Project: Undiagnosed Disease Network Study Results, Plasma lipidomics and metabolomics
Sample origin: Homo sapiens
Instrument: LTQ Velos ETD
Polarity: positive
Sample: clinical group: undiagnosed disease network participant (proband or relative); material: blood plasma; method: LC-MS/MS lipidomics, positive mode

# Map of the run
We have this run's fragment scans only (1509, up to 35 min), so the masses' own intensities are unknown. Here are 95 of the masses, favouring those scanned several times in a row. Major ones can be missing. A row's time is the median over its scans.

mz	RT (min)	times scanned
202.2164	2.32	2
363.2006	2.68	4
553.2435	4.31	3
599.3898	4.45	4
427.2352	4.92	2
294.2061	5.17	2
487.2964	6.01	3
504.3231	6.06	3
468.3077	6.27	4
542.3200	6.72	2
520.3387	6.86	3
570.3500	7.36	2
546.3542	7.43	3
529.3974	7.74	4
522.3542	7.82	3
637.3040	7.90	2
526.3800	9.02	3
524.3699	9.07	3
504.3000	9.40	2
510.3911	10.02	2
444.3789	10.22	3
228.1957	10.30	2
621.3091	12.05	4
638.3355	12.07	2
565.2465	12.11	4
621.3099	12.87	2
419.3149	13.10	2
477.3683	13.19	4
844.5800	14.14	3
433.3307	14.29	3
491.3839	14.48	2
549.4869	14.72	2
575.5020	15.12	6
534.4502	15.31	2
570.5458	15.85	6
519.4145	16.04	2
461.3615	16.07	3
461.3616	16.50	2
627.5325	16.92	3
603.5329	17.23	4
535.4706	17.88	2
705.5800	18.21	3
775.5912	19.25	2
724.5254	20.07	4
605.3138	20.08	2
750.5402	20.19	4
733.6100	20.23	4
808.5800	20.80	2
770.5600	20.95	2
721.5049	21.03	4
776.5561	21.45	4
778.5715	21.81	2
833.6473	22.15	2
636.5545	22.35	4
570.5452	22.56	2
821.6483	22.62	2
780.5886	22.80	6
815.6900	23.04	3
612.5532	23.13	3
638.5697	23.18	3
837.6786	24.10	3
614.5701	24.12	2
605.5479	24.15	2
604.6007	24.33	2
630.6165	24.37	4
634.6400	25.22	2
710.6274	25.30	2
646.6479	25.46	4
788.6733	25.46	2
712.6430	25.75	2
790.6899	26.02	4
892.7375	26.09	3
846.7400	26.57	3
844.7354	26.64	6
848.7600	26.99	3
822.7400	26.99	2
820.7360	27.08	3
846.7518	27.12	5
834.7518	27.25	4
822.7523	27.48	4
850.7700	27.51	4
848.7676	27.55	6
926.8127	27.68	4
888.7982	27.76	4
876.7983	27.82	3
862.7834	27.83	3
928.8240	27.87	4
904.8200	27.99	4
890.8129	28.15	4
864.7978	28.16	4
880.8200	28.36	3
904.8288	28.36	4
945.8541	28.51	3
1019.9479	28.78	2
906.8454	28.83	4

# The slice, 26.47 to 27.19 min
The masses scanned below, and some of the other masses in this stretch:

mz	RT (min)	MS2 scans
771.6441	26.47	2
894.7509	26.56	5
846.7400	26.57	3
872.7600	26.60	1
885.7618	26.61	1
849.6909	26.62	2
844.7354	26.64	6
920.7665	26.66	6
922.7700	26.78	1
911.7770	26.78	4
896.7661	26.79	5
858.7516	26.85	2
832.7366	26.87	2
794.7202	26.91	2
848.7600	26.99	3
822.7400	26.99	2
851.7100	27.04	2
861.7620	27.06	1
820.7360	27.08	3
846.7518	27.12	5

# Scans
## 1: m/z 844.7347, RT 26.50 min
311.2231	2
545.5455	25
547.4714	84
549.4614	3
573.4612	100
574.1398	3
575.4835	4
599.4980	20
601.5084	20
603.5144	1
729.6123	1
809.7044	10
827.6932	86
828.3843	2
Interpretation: Composition C53H98NO6+; not identified further. This scan alone may not settle the call.

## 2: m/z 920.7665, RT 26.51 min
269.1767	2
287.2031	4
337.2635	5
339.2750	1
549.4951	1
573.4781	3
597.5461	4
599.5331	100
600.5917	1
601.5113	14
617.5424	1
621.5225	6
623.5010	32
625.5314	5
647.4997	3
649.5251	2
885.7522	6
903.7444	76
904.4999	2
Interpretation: Ion formula probably C59H102NO6+.

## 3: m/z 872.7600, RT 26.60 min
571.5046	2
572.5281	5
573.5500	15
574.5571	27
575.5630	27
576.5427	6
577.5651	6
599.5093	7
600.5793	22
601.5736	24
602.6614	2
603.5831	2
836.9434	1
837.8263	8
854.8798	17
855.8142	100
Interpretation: Ion formula probably C55H100NO6+. What was isolated is the M+2 isotope of that ion.

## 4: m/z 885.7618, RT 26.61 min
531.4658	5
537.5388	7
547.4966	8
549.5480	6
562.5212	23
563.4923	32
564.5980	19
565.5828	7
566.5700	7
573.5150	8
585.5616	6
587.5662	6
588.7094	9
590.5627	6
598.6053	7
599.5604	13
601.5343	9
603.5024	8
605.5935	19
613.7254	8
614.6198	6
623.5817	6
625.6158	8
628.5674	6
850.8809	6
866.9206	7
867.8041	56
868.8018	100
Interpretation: Ion formula probably C55H101N2O6+. This ion alone may not settle the call.

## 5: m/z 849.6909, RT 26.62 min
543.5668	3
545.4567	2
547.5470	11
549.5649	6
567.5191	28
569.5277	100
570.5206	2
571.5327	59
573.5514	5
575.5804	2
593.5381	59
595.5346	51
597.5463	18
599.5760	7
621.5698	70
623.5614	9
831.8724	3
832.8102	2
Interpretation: Composition C53H94NaO6+; not identified further. This scan alone may not settle the call.

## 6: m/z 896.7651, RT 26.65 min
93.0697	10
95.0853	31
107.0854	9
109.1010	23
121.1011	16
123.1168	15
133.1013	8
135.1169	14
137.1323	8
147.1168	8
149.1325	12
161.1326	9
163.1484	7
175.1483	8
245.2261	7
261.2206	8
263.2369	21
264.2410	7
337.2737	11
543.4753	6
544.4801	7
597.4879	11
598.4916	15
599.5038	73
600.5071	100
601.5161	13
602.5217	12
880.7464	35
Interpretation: Lipid: TG 54:6 (C57H98O6, [M+NH4]+).
Peaks: 93.0697 C7H9+ | 95.0853 C7H11+ | 107.0854 C8H11+ | 109.1010 C8H13+ | 121.1011 C9H13+ | 123.1168 C9H15+ | 133.1013 C10H13+ | 135.1169 C10H15+ | 137.1323 C10H17+ | 147.1168 C11H15+ | 149.1325 C11H17+ | 161.1326 C12H17+ | 163.1484 C12H19+ | 175.1483 C13H19+ | 245.2261 C18H29+ | 261.2206 C18H29O+ | 263.2369 C18H31O+ | 337.2737 C21H37O3+ | 543.4753 C36H63O3+ | 597.4879 C39H65O4+ | 599.5038 C39H67O4+

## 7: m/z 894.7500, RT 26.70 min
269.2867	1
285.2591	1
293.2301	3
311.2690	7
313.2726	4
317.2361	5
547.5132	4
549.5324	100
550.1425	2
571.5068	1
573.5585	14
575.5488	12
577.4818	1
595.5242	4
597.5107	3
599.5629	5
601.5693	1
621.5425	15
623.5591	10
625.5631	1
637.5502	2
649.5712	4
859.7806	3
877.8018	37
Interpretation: Ion formula probably C57H100NO6+. This scan alone may not settle the call.

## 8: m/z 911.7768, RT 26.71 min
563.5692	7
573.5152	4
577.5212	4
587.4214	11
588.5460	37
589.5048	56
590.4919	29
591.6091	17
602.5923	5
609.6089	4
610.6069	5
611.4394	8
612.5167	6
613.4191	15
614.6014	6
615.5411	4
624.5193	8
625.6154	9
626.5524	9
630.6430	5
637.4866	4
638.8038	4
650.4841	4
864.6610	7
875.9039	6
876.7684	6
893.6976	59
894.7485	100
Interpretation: Composition C57H103N2O6+; not identified further. This ion alone may not settle the call.

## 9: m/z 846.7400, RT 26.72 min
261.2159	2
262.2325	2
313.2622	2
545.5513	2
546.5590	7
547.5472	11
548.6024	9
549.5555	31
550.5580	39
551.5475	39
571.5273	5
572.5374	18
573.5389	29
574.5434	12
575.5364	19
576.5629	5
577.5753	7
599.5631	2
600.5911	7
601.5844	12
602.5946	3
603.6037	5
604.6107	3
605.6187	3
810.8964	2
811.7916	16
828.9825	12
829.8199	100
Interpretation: Ion formula probably C53H98NO6+. What was isolated is the M+2 isotope of that ion.

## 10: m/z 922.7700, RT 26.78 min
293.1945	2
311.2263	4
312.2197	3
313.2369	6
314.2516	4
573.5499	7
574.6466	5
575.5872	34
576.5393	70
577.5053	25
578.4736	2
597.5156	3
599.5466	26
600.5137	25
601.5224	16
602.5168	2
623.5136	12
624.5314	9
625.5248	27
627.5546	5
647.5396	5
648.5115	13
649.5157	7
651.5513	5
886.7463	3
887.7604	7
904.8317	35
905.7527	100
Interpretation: Ion formula probably C59H102NO6+. What was isolated is the M+2 isotope of that ion.

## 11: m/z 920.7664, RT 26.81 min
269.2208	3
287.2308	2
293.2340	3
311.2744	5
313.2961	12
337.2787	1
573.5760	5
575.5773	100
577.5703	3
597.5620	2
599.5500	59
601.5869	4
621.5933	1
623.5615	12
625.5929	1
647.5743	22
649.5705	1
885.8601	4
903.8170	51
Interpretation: Composition C59H102NO6+; not identified further. Estimated probability 0.95. Likely class: Glycerolipids.
Peaks: 311.2744 C23H35+ | 575.5773 C39H75O2+ | 623.5615 C39H75O5+ | 647.5743 C45H75O2+

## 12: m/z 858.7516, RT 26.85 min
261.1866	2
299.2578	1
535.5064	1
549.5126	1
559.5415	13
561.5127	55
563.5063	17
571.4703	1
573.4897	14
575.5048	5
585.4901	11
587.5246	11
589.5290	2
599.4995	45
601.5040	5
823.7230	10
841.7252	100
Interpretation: Composition C54H100NO6+; not identified further. Estimated probability 0.99. Likely class: Glycerolipids.
Peaks: 561.5127 C36H67NO3+• | 573.4897 C37H65O4+ | 575.5048 C37H67O4+ | 585.4901 C38H65O4+ | 587.5246 C35H71O6+ | 841.7252 C54H97O6+

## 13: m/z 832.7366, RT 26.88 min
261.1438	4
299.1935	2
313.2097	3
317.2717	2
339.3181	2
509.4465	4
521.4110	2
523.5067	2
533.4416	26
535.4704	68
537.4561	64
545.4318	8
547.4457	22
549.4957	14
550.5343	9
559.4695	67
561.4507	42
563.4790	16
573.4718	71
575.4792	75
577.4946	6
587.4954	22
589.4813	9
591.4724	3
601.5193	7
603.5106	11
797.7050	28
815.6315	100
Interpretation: Composition C52H98NO6+; not identified further.

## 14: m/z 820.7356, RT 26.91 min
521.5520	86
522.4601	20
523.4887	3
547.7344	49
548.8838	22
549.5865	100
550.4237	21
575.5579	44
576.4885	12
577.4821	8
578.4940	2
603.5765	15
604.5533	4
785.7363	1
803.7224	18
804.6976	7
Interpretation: Ion formula probably C51H98NO6+. Estimated probability 0.52.
Peaks: 550.4237 C33H58O6+• | 577.4821 C36H65O5+ | 604.5533 C35H74NO6+

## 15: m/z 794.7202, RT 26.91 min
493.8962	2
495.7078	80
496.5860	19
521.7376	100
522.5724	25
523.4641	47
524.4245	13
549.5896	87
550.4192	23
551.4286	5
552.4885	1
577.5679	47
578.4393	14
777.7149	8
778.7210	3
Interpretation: Ion formula probably C49H96NO6+. Some main peaks are unassigned, so the spectrum may be mixed.

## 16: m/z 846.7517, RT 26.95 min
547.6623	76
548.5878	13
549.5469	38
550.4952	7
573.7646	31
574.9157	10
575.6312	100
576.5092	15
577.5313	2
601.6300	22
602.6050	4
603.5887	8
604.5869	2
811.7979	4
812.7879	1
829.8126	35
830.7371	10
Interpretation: Ion formula probably C53H100NO6+.

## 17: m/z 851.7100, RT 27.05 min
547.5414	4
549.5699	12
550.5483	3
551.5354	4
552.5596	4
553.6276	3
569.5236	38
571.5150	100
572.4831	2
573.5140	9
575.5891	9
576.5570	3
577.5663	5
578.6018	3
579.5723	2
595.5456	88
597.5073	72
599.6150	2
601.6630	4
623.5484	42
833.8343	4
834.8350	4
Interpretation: Composition C53H96NaO6+; not identified further. This scan alone may not settle the call.

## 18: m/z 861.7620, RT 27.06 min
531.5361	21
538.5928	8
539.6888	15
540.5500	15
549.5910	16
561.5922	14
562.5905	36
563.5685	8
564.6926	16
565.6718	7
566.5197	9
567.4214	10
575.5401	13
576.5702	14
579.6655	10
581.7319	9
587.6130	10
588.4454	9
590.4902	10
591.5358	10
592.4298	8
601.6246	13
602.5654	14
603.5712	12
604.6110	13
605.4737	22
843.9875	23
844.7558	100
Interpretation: Ion formula probably C53H101N2O6+. This ion alone may not settle the call.

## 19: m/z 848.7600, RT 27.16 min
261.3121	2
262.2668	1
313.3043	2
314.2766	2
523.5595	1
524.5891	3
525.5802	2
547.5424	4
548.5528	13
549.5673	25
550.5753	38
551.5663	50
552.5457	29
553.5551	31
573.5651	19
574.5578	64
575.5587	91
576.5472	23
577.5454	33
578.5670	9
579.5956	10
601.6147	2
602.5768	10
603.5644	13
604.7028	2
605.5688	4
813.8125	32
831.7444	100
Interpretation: Ion formula probably C53H100NO6+. What was isolated is the M+2 isotope of that ion.

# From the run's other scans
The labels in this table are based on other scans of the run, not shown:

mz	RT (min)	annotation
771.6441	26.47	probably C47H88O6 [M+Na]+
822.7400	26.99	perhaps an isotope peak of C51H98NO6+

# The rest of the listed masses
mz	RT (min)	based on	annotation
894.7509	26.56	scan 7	tentatively C57H100NO6+
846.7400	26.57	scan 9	perhaps an isotope peak of C53H98NO6+
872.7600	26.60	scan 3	perhaps an isotope peak of C55H100NO6+
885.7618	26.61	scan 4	tentatively C55H101N2O6+
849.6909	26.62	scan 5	probably C53H94NaO6+
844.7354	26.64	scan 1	probably C53H98NO6+
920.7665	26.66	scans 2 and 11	tentatively C59H102NO6+
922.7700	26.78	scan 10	perhaps an isotope peak of C59H102NO6+
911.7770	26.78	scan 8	probably C57H103N2O6+
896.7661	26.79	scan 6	TG 54:6, C57H98O6 [M+NH4]+
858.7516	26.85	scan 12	C54H100NO6+
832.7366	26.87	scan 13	probably C52H98NO6+
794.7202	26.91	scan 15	tentatively C49H96NO6+ (the spectrum may be mixed)
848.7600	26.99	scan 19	perhaps an isotope peak of C53H100NO6+
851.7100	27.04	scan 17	probably C53H96NaO6+
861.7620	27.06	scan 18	tentatively C53H101N2O6+
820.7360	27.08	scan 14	tentatively C51H98NO6+
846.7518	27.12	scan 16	tentatively C53H100NO6+